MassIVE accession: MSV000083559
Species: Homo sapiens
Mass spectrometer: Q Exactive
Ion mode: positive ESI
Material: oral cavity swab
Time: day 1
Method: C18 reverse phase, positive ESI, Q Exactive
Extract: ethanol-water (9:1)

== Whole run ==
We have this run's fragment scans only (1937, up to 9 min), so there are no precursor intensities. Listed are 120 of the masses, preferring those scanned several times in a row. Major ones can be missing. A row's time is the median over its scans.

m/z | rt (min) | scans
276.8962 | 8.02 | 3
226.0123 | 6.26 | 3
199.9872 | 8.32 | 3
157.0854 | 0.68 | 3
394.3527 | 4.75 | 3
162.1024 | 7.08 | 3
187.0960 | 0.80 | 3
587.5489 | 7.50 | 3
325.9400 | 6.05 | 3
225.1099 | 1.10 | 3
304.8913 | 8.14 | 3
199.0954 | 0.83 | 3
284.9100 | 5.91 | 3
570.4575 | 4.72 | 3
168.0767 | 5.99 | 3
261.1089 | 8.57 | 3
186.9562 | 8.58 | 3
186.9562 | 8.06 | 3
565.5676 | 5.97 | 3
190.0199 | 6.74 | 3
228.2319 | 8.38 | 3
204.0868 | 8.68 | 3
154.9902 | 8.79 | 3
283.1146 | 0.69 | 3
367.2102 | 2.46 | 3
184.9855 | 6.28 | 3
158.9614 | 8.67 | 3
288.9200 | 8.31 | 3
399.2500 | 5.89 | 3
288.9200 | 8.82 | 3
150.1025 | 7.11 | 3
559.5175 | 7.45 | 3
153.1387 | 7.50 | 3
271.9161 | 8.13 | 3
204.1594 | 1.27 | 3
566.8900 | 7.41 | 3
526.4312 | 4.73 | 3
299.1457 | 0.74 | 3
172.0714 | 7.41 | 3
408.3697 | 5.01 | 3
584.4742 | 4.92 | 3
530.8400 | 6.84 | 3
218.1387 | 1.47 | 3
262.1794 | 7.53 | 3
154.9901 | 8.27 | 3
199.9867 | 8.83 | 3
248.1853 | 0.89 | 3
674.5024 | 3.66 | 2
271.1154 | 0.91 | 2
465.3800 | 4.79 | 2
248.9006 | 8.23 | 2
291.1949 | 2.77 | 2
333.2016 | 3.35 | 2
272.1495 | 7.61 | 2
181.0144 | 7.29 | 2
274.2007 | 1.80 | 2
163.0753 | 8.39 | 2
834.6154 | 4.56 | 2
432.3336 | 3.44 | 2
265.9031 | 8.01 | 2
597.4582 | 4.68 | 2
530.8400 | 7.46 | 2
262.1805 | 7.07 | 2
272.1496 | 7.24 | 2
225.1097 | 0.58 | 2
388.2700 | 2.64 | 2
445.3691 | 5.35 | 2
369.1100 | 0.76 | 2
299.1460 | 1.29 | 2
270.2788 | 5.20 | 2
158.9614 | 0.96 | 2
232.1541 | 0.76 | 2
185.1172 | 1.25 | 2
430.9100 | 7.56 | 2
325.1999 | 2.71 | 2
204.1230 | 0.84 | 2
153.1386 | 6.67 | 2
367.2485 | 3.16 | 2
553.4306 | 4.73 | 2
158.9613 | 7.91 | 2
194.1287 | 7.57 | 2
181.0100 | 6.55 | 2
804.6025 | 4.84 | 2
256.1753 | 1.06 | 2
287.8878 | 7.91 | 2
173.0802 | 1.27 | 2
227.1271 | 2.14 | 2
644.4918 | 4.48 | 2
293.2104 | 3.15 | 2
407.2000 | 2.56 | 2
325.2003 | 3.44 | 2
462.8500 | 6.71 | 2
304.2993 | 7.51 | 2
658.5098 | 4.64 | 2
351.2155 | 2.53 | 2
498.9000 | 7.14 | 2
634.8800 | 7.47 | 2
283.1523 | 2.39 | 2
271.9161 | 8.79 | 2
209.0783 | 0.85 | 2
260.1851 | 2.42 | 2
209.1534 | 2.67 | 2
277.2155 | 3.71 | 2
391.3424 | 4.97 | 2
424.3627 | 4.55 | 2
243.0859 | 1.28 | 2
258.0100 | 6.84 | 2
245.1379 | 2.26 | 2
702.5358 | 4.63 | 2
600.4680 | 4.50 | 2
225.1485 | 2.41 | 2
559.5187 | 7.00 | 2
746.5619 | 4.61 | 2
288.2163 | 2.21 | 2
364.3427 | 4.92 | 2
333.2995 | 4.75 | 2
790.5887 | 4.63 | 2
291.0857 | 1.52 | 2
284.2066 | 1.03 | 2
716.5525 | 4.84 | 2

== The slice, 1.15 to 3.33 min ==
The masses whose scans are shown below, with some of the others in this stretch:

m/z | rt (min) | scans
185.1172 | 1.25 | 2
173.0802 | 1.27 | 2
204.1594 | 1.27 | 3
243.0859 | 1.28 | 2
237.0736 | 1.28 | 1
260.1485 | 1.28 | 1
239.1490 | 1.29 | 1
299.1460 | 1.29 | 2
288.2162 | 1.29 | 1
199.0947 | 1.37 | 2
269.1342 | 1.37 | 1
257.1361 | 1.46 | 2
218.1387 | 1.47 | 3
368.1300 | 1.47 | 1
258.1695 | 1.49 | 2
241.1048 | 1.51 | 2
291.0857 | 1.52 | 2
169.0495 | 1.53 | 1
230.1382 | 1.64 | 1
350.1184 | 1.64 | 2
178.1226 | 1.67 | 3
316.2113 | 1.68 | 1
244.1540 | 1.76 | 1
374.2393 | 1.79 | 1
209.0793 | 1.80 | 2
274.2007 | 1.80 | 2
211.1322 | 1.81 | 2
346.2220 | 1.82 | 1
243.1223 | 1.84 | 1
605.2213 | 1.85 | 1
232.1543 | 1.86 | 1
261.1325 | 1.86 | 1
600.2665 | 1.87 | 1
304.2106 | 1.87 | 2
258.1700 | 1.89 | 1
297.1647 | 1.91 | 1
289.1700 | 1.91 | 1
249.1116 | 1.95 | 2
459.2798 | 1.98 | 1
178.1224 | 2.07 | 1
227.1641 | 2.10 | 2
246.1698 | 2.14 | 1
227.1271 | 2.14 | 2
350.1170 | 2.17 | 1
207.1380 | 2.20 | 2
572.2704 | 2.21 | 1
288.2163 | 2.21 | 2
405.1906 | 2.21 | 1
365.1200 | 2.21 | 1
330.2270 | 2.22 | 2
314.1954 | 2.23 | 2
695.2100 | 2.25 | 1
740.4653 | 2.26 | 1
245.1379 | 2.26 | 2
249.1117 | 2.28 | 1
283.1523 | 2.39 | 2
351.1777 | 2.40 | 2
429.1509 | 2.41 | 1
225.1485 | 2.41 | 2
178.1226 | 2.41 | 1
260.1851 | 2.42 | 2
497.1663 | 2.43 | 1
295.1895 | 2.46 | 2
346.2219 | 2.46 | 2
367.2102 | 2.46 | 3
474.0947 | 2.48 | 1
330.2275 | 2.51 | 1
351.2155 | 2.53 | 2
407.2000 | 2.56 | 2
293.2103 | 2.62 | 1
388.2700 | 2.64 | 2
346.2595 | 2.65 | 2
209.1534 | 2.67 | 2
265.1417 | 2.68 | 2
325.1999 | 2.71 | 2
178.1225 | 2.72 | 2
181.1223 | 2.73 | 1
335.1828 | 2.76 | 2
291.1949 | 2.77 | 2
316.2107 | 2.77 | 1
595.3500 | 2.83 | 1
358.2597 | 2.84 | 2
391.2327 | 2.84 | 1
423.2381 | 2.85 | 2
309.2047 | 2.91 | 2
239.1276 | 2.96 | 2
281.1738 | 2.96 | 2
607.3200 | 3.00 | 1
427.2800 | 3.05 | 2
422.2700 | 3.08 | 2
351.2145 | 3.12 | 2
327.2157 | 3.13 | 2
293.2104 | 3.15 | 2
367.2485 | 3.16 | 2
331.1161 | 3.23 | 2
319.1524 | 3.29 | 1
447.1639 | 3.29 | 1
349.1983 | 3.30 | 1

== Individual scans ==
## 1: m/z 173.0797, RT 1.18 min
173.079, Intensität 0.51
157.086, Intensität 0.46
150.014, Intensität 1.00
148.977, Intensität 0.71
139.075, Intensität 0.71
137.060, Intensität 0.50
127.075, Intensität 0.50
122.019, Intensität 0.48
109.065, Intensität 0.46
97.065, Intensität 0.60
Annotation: Precursor loses 2 H2O to 137.060, CH2O2 to 127.075, CH2O2 + H2O to 109.065.

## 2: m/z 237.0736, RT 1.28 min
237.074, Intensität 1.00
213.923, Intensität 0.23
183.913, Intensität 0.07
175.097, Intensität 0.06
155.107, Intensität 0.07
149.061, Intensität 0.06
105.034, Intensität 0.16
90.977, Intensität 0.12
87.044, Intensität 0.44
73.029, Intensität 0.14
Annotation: Ion C10H14NaO5+, likely [M+Na]+ of C10H14O5; structure open. A better scan would help confirm this. Confidence 0.70.
Peaks: 73.029 C3H5O2+; 87.044 C4H7O2+; 105.034 C7H5O+; 237.074 precursor

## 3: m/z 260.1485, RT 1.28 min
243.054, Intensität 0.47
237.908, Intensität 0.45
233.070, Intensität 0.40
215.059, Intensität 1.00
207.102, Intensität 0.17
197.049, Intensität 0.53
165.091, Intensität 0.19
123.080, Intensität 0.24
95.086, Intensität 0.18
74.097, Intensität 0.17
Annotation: Best ion formula, uncertain: C12H22NO5+. A better scan would help confirm this. Some main peaks are unassigned, so the spectrum may be mixed.

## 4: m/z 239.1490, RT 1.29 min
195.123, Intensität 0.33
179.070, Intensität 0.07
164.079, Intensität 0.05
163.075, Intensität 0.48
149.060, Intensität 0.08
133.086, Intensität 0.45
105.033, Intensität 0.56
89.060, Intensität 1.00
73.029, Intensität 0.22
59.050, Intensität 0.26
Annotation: Likely pentaethylene glycol, OCCOCCOCCOCCOCCO or a close isomer (C10H22O6, [M+H]+). Confidence 0.72. Likely class: Organooxygen compounds.
Structure candidates for C10H22O6 [M+H]+, most likely first: pentaethylene glycol, OCCOCCOCCOCCOCCO: 45%; something else: 55%
Peaks: 59.050 C3H7O+; 73.029 C3H5O2+; 89.060 C4H9O2+; 105.033 C7H5O+; 133.086 C6H13O3+; 195.123 C8H19O5+

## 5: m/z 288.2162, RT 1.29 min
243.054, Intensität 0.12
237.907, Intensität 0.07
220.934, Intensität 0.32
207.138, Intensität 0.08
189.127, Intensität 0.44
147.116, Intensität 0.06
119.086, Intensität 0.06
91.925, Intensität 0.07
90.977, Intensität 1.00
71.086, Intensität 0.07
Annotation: Best ion formula, uncertain: C15H30NO4+. A better scan would help confirm this.

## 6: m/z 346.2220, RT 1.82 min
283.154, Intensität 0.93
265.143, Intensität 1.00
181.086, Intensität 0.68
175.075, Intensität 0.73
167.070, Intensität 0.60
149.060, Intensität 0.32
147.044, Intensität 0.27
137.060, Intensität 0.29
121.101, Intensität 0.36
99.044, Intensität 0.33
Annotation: Ion C17H32NO6+, likely [M+NH4]+ of C17H28O6; structure open. Confidence 0.82.
Peaks: 99.044 C5H7O2+; 121.101 C9H13+; 137.060 C8H9O2+; 147.044 C9H7O2+; 149.060 C9H9O2+; 167.070 C9H11O3+; 175.075 C11H11O2+; 181.086 C10H13O3+; 265.143 C15H21O4+; 283.154 C15H23O5+

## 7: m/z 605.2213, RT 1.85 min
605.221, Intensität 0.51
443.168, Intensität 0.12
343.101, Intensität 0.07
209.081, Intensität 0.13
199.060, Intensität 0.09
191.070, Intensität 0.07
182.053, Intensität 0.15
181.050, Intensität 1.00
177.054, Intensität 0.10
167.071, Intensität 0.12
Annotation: [M+Na]+ of C28H38O13; a weak lead is Lyoniresinol 9'-glucoside, COc1cc(C2c3c(cc(OC)c(O)c3OC)CC(CO)C2COC2OC(CO)C(O)C(O)C2O)cc(OC)c1O or something close to it. A better scan would help confirm this. Confidence 0.55.
Structure candidates for C28H38O13 [M+Na]+, most likely first: Lyoniresinol 9'-glucoside, COc1cc(C2c3c(cc(OC)c(O)c3OC)CC(CO)C2COC2OC(CO)C(O)C(O)C2O)cc(OC)c1O: 20%; COc1cc(CC2COC(c3cc(OC)c(O)c(OC)c3)C2COC2OC(CO)C(O)C(O)C2O)cc(OC)c1O: 8%; Lyoniresinol 9-glucoside, COc1cc(C2c3c(cc(OC)c(O)c3OC)CC(COC3OC(CO)C(O)C(O)C3O)C2CO)cc(OC)c1O: 3%; something else: 69%
Peaks: 167.071 C9H11O3+; 177.054 C10H9O3+; 181.050 C9H9O4+; 191.070 C11H11O3+; 199.060 C9H11O5+; 209.081 C11H13O4+; 443.168 C22H28NaO8+; 605.221 precursor

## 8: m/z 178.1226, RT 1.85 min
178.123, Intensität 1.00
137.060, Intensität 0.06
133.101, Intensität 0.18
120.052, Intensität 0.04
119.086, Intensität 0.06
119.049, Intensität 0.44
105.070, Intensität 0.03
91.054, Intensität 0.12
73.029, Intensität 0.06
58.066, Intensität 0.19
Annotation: Composition C11H16NO+; not identified further. Confidence 1.00.
Structure candidates for C11H16NO [M]+, most likely first: (3-formylphenyl)methyl-trimethylazanium, C[N+](C)(C)Cc1cccc(C=O)c1: 8%; (2-formylphenyl)methyl-trimethylazanium, C[N+](C)(C)Cc1ccccc1C=O: 5%; something else: 87%
Peaks: 58.066 C3H8N+; 91.054 C7H7+; 105.070 C8H9+; 119.049 C8H7O+; 119.086 C9H11+; 133.101 C10H13+; 178.123 precursor

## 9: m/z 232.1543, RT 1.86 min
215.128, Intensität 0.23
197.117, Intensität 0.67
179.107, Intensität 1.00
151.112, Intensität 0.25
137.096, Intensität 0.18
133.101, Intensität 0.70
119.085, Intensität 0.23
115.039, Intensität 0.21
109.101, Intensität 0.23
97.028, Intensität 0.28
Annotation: Ion C11H22NO4+, likely [M+NH4]+ of C11H18O4; structure open. Confidence 0.98.
Peaks: 97.028 C5H5O2+; 109.101 C8H13+; 115.039 C5H7O3+; 119.085 C9H11+; 133.101 C10H13+; 137.096 C9H13O+; 151.112 C10H15O+; 179.107 C11H15O2+; 197.117 C11H17O3+; 215.128 C11H19O4+

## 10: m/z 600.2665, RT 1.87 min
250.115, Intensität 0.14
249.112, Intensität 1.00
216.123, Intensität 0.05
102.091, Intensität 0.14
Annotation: Appears at about the same time as scan 7, and the two masses fit one molecule, C28H38O13, as [M+Na]+ there and [M+NH4]+ here. The ion is then C28H42NO13+.
Peaks: 216.123 C10H18NO4+; 249.112 C14H17O4+

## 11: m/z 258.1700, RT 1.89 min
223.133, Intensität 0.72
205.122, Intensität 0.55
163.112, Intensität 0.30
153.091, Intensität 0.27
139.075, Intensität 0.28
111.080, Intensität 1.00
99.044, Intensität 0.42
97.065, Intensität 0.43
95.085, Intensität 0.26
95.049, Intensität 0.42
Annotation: Composition C13H24NO4+; not identified further. Confidence 0.98.
Peaks: 95.049 C6H7O+; 95.085 C7H11+; 97.065 C6H9O+; 99.044 C5H7O2+; 111.080 C7H11O+; 139.075 C8H11O2+; 153.091 C9H13O2+; 163.112 C11H15O+; 205.122 C13H17O2+; 223.133 C13H19O3+

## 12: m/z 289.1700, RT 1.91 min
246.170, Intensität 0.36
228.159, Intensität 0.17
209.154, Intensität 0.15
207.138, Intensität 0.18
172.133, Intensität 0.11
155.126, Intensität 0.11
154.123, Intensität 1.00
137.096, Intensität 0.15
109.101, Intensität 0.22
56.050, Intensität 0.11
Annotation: Fragments with one fitting formula: 109.101 C8H13+, 56.050 C3H6N+.

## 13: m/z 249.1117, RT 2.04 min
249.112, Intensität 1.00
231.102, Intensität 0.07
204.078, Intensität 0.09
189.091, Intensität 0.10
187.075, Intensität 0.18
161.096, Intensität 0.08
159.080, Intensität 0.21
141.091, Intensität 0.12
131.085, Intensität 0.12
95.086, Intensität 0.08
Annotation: Composition C14H17O4+; not identified further. Confidence 1.00.
Peaks: 95.086 C7H11+; 131.085 C10H11+; 141.091 C8H13O2+; 159.080 C11H11O+; 161.096 C11H13O+; 187.075 C12H11O2+; 189.091 C12H13O2+; 204.078 C12H12O3+•; 231.102 C14H15O3+; 249.112 precursor

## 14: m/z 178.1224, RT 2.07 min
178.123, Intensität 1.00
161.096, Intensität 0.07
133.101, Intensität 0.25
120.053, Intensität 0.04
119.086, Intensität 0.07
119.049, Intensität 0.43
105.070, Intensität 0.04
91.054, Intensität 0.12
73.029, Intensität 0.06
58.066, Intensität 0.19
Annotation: Composition C11H16NO+; not identified further. Confidence 1.00.
Structure candidates for C11H16NO [M]+, most likely first: (3-formylphenyl)methyl-trimethylazanium, C[N+](C)(C)Cc1cccc(C=O)c1: 8%; (2-formylphenyl)methyl-trimethylazanium, C[N+](C)(C)Cc1ccccc1C=O: 5%; something else: 87%
Peaks: 58.066 C3H8N+; 91.054 C7H7+; 105.070 C8H9+; 119.049 C8H7O+; 119.086 C9H11+; 133.101 C10H13+; 161.096 C11H13O+; 178.123 precursor

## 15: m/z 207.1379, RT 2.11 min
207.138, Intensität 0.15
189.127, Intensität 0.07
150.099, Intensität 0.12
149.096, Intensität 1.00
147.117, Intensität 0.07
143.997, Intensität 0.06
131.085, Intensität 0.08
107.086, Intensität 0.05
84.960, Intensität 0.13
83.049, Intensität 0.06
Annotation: Composition C13H19O2+; not identified further. Confidence 1.00.
Peaks: 83.049 C5H7O+; 107.086 C8H11+; 131.085 C10H11+; 147.117 C11H15+; 149.096 C10H13O+; 189.127 C13H17O+; 207.138 precursor

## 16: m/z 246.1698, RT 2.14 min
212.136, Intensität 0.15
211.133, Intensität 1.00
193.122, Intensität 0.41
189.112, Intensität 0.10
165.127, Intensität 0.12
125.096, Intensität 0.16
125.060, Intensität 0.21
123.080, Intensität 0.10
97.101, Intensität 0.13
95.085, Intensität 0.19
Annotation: Ion C12H24NO4+, likely [M+NH4]+ of C12H20O4; structure open. Confidence 0.99.
Peaks: 95.085 C7H11+; 97.101 C7H13+; 123.080 C8H11O+; 125.060 C7H9O2+; 125.096 C8H13O+; 165.127 C11H17O+; 189.112 C9H17O4+; 193.122 C12H17O2+; 211.133 C12H19O3+

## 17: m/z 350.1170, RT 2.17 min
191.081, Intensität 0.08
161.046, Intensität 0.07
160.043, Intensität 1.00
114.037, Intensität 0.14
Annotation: Ion C16H20N3O4S+, likely [M+H]+ of C16H19N3O4S; structure open. Confidence 1.00.
Peaks: 114.037 C5H8NS+; 160.043 C6H10NO2S+; 191.081 C10H11N2O2+

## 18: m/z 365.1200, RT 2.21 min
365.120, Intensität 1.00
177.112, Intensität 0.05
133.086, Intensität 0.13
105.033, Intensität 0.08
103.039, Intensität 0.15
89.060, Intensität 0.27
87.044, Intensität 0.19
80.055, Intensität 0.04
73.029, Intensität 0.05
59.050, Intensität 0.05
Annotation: Ion C16H22NaO8+, likely [M+Na]+ of C16H22O8; structure open. Confidence 0.92. Likely class: Benzene and substituted derivatives.
Peaks: 59.050 C3H7O+; 73.029 C3H5O2+; 87.044 C4H7O2+; 89.060 C4H9O2+; 103.039 C4H7O3+; 105.033 C7H5O+; 133.086 C6H13O3+; 177.112 C8H17O4+; 365.120 precursor

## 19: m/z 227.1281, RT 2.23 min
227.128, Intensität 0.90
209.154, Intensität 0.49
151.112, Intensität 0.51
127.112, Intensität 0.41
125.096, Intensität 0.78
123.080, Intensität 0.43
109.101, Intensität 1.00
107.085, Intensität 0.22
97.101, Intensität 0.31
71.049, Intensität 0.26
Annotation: Composition C12H19O4+; not identified further. Possibly formed in the source. Confidence 1.00.
Peaks: 71.049 C4H7O+; 97.101 C7H13+; 107.085 C8H11+; 109.101 C8H13+; 123.080 C8H11O+; 125.096 C8H13O+; 127.112 C8H15O+; 151.112 C10H15O+; 227.128 precursor

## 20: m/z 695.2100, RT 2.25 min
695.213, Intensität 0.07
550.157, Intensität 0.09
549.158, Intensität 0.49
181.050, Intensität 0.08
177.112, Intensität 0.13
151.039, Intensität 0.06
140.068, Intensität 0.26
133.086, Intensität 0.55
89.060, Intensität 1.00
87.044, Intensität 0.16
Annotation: Ranked ion formulas (unconfirmed): C25H40N2NaO19+ 0.10. Fragments with one fitting formula: 89.060 C4H9O2+, 87.044 C4H7O2+. Commonly read as 89.060 (polyethylene glycol unit), though other structures fit.

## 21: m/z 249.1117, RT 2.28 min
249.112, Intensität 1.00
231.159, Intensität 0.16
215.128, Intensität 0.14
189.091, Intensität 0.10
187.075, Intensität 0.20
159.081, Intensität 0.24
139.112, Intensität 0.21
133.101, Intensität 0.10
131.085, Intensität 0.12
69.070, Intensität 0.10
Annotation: Composition C14H17O4+; not identified further. Confidence 1.00.
Peaks: 69.070 C5H9+; 131.085 C10H11+; 133.101 C10H13+; 159.081 C11H11O+; 187.075 C12H11O2+; 189.091 C12H13O2+; 249.112 precursor

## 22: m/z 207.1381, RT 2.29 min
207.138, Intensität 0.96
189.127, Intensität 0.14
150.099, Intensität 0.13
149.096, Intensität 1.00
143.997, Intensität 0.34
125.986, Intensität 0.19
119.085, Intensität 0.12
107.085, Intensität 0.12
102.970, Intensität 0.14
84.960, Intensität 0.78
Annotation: Composition C13H19O2+; not identified further. Confidence 1.00.
Peaks: 107.085 C8H11+; 119.085 C9H11+; 149.096 C10H13O+; 189.127 C13H17O+; 207.138 precursor

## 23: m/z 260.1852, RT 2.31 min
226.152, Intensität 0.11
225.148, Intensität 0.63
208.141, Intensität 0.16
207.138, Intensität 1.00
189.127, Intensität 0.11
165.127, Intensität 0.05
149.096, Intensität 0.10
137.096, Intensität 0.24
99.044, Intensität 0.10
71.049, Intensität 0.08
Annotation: Ion C13H26NO4+, likely [M+NH4]+ of C13H22O4; structure open. Confidence 0.99.
Peaks: 71.049 C4H7O+; 99.044 C5H7O2+; 137.096 C9H13O+; 149.096 C10H13O+; 165.127 C11H17O+; 189.127 C13H17O+; 207.138 C13H19O2+; 225.148 C13H21O3+

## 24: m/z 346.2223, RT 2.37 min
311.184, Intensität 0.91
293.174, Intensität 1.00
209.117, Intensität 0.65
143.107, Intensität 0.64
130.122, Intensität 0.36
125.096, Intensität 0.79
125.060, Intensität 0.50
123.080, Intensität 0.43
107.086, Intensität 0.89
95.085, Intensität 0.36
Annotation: Composition C17H32NO6+; not identified further. Confidence 0.99.
Peaks: 95.085 C7H11+; 107.086 C8H11+; 123.080 C8H11O+; 125.060 C7H9O2+; 125.096 C8H13O+; 143.107 C8H15O2+; 293.174 C17H25O4+; 311.184 C17H27O5+

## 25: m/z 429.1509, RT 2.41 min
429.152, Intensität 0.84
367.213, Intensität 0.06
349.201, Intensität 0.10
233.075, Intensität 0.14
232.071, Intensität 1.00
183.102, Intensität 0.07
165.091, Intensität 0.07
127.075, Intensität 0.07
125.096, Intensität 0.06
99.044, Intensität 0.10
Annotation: Ion C21H26NaO8+, likely [M+Na]+ of C21H26O8; structure open. Confidence 0.93.
Structure candidates for C21H26O8 [M+Na]+, most likely first: COc1cc(C(O)C(CO)Oc2c(OC)cc(C=CCO)cc2OC)ccc1O: 15%; something else: 85%
Peaks: 99.044 C5H7O2+; 125.096 C8H13O+; 127.075 C7H11O2+; 165.091 C10H13O2+; 183.102 C10H15O3+; 232.071 C11H13NaO4+•; 429.152 precursor

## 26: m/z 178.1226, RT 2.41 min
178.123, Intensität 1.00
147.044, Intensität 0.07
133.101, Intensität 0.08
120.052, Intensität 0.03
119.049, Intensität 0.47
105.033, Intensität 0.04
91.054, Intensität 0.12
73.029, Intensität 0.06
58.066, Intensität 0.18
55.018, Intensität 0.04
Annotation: Composition C11H16NO+; not identified further. Confidence 1.00.
Structure candidates for C11H16NO [M]+, most likely first: (2-formylphenyl)methyl-trimethylazanium, C[N+](C)(C)Cc1ccccc1C=O: 16%; trimethyl(phenacyl)azanium, C[N+](C)(C)CC(=O)c1ccccc1: 9%; (3-formylphenyl)methyl-trimethylazanium, C[N+](C)(C)Cc1cccc(C=O)c1: 6%; something else: 69%
Peaks: 55.018 C3H3O+; 58.066 C3H8N+; 91.054 C7H7+; 105.033 C7H5O+; 119.049 C8H7O+; 133.101 C10H13+; 178.123 precursor

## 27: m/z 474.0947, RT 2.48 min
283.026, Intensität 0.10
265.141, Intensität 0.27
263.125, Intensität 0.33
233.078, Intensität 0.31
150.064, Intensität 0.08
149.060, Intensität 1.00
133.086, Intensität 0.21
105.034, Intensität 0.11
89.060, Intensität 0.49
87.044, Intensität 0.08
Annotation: Fragments with one fitting formula: 89.060 C4H9O2+, 87.044 C4H7O2+. Commonly read as 89.060 (polyethylene glycol unit), though other structures fit.

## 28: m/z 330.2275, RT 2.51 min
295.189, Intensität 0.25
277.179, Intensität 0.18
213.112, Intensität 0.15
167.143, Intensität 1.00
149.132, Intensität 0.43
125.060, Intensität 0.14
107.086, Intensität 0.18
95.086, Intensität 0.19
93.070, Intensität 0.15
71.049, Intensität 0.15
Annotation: Ion C17H32NO5+, likely [M+NH4]+ of C17H28O5; structure open. Confidence 0.94.
Peaks: 71.049 C4H7O+; 93.070 C7H9+; 95.086 C7H11+; 107.086 C8H11+; 125.060 C7H9O2+; 149.132 C11H17+; 167.143 C11H19O+; 213.112 C11H17O4+; 277.179 C17H25O3+; 295.189 C17H27O4+

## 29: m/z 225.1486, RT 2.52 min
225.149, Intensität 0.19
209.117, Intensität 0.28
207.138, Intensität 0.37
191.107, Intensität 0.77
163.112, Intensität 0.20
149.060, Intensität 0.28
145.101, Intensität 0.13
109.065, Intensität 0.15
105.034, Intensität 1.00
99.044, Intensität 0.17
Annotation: Composition C13H21O3+; not identified further. Confidence 1.00.
Peaks: 99.044 C5H7O2+; 105.034 C7H5O+; 109.065 C7H9O+; 145.101 C11H13+; 163.112 C11H15O+; 191.107 C12H15O2+; 207.138 C13H19O2+; 209.117 C12H17O3+; 225.149 precursor

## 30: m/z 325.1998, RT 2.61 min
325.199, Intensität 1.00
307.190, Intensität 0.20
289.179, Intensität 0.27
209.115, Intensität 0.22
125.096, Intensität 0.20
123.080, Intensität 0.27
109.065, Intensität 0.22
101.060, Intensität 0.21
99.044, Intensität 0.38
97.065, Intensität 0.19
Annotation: Composition C18H29O5+; not identified further. Confidence 1.00.
Peaks: 97.065 C6H9O+; 99.044 C5H7O2+; 101.060 C5H9O2+; 109.065 C7H9O+; 123.080 C8H11O+; 125.096 C8H13O+; 289.179 C18H25O3+; 307.190 C18H27O4+; 325.199 precursor

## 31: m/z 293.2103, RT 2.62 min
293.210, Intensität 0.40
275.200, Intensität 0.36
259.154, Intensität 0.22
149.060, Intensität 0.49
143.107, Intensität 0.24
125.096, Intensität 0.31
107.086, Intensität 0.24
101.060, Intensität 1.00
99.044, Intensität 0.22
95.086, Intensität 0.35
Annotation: Composition C18H29O3+; not identified further. Confidence 1.00.
Peaks: 95.086 C7H11+; 99.044 C5H7O2+; 101.060 C5H9O2+; 107.086 C8H11+; 125.096 C8H13O+; 143.107 C8H15O2+; 149.060 C9H9O2+; 275.200 C18H27O2+; 293.210 precursor

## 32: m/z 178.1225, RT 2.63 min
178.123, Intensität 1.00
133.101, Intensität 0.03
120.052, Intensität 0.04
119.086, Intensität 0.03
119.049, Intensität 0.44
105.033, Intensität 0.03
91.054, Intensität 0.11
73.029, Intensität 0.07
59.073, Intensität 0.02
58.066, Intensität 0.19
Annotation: Composition C11H16NO+; not identified further. Confidence 1.00.
Structure candidates for C11H16NO [M]+, most likely first: (2-formylphenyl)methyl-trimethylazanium, C[N+](C)(C)Cc1ccccc1C=O: 16%; trimethyl(phenacyl)azanium, C[N+](C)(C)CC(=O)c1ccccc1: 9%; (3-formylphenyl)methyl-trimethylazanium, C[N+](C)(C)Cc1cccc(C=O)c1: 6%; something else: 69%
Peaks: 58.066 C3H8N+; 91.054 C7H7+; 105.033 C7H5O+; 119.049 C8H7O+; 119.086 C9H11+; 133.101 C10H13+; 178.123 precursor

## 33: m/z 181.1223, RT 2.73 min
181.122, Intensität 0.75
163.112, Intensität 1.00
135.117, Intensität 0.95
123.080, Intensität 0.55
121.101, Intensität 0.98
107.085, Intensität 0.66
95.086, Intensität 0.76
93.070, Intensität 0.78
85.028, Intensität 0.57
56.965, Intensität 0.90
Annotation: Formula C11H16O2, ion [M+H]+. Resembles Dihydroactinidiolide (CC1(C)CCCC2(C)OC(=O)C=C12) but not peak for peak; possibly an isomer.
Peaks: 93.070 C7H9+; 95.086 C7H11+; 107.085 C8H11+; 121.101 C9H13+; 123.080 C8H11O+; 135.117 C10H15+; 163.112 C11H15O+; 181.122 precursor

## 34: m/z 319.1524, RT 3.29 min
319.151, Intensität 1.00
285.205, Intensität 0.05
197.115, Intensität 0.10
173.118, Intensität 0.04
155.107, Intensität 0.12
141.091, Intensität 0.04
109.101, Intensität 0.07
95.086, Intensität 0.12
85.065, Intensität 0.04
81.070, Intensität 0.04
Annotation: Fragments with one fitting formula: 109.101 C8H13+, 95.086 C7H11+, 81.070 C6H9+.

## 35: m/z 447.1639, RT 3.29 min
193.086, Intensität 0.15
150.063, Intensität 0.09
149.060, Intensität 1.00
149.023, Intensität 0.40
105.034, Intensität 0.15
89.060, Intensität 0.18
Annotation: Best ion formula, uncertain: C23H27O9+. Confidence 0.60.
Peaks: 89.060 C4H9O2+; 105.034 C7H5O+; 149.023 C8H5O3+; 149.060 C9H9O2+; 193.086 C11H13O3+

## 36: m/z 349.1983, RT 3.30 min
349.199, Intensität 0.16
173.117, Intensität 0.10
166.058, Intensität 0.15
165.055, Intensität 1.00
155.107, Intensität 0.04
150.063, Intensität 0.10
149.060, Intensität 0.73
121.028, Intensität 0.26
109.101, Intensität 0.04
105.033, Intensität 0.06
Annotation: Best ion formula, uncertain: C20H29O5+. A better scan would help confirm this. Confidence 0.56.
Peaks: 105.033 C7H5O+; 109.101 C8H13+; 121.028 C7H5O2+; 149.060 C9H9O2+; 155.107 C9H15O2+; 165.055 C9H9O3+; 173.117 C9H17O3+; 349.199 precursor

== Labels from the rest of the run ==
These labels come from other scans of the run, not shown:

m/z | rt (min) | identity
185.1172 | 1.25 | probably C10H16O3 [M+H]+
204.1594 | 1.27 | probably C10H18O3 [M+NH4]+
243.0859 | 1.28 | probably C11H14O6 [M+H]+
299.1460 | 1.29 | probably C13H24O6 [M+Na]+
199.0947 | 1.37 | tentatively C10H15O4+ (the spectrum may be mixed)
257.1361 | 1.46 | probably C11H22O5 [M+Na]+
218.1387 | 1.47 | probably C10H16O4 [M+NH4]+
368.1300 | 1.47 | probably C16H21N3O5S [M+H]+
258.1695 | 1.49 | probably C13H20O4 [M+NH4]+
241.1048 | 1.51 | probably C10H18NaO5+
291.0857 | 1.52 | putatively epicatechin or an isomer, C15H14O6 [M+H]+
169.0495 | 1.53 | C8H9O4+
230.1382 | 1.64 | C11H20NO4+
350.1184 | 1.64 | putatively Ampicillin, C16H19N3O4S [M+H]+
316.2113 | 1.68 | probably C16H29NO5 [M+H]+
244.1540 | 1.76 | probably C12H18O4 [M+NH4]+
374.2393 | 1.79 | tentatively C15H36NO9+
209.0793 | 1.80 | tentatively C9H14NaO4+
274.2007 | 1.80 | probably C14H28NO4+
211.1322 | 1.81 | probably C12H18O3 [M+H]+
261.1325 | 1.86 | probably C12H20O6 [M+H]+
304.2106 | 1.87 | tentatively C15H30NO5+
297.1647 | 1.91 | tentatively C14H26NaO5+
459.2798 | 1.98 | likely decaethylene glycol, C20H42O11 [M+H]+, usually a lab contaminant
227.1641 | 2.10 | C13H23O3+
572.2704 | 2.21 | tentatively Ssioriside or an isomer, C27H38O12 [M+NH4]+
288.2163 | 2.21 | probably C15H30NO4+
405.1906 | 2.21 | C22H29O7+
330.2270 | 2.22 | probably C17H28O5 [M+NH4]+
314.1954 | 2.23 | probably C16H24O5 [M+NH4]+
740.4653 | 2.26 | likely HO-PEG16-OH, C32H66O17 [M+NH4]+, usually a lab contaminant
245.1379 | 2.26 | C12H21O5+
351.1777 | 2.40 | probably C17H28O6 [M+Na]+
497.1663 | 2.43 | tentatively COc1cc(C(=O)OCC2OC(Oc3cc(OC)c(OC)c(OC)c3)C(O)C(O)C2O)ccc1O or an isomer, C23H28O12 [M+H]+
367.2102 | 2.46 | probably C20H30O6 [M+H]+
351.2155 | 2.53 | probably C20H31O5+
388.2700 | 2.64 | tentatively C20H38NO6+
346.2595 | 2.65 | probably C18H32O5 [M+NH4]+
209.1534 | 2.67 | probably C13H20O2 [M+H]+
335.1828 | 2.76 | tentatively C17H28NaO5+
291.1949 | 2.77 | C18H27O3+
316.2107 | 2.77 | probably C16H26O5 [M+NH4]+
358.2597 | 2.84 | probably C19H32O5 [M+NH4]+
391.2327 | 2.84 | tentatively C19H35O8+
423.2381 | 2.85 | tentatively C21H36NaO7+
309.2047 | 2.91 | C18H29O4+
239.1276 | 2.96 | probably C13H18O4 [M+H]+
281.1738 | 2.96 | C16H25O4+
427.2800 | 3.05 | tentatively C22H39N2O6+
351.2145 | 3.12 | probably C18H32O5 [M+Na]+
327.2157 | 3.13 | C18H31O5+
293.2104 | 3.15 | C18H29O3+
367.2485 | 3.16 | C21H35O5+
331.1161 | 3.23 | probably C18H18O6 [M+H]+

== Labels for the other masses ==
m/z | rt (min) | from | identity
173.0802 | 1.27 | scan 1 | unlabelled
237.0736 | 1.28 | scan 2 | probably C10H14O5 [M+Na]+
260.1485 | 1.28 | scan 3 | tentatively C12H22NO5+ (the spectrum may be mixed)
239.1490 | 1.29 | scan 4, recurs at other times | likely pentaethylene glycol or an isomer, C10H22O6 [M+H]+, usually a lab contaminant (perhaps background, or a peak's tail)
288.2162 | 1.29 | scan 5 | tentatively C15H30NO4+
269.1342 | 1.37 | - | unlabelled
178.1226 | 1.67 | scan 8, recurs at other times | C11H16NO+ (perhaps background, or a peak's tail)
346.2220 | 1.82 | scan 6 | probably C17H28O6 [M+NH4]+
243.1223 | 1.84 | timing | probably [M+H-H2O]+ of the molecule that gives 261.1325 (C12H20O6)
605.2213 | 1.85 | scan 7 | tentatively Lyoniresinol 9'-glucoside or an isomer, C28H38O13 [M+Na]+
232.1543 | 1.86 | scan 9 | probably C11H18O4 [M+NH4]+
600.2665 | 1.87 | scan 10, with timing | probably [M+NH4]+ of the molecule that gives 605.2213 (tentatively Lyoniresinol 9'-glucoside or an isomer)
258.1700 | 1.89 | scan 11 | C13H24NO4+
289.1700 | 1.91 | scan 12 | unlabelled
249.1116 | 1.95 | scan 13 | C14H17O4+
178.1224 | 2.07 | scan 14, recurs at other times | C11H16NO+ (perhaps background, or a peak's tail)
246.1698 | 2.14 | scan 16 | probably C12H20O4 [M+NH4]+
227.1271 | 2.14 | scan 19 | C12H19O4+
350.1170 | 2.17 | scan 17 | probably C16H19N3O4S [M+H]+
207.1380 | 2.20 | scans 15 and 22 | C13H19O2+
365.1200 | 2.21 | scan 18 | probably C16H22O8 [M+Na]+
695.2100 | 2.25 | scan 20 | unlabelled
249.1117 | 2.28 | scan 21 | C14H17O4+
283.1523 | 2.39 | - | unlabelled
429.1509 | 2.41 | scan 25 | probably C21H26O8 [M+Na]+
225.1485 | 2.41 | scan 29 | C13H21O3+
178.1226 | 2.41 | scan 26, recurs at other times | C11H16NO+ (perhaps background, or a peak's tail)
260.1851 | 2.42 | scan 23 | probably C13H22O4 [M+NH4]+
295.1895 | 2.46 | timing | probably [M+H-H2O]+ of the molecule that gives 330.2275 (C17H28O5)
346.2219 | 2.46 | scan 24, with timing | probably [M+NH4]+ of the molecule that gives 351.1777 (C17H28O6)
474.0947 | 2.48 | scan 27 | unlabelled
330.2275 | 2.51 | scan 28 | probably C17H28O5 [M+NH4]+
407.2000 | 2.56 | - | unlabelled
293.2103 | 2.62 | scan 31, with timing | probably [M+H-2H2O]+ of the molecule that gives 346.2595 (C18H32O5)
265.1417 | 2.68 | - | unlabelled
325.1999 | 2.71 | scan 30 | C18H29O5+
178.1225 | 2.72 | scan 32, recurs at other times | C11H16NO+ (perhaps background, or a peak's tail)
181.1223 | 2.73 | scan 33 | tentatively Dihydroactinidiolide or an isomer, C11H16O2 [M+H]+
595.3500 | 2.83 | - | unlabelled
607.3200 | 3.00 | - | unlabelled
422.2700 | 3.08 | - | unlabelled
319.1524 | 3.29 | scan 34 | unlabelled
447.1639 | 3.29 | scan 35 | tentatively C23H27O9+
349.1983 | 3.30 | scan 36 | tentatively C20H29O5+

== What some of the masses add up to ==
- At 1.85 min, 2 masses probably come from one molecule, tentatively Lyoniresinol 9'-glucoside or an isomer (C28H38O13): 605.2213 [M+Na]+ and 600.2665 [M+NH4]+.
- At 1.86 min, 2 masses probably come from one molecule, C12H20O6: 261.1325 [M+H]+ and 243.1223 [M+H-H2O]+.
- At 2.40 min, 2 masses probably come from one molecule, C17H28O6: 351.1777 [M+Na]+ and 346.2219 [M+NH4]+.
- At 2.51 min, 2 masses probably come from one molecule, C17H28O5: 330.2275 [M+NH4]+ and 295.1895 [M+H-H2O]+.
- At 2.65 min, 2 masses probably come from one molecule, C18H32O5: 346.2595 [M+NH4]+ and 293.2103 [M+H-2H2O]+.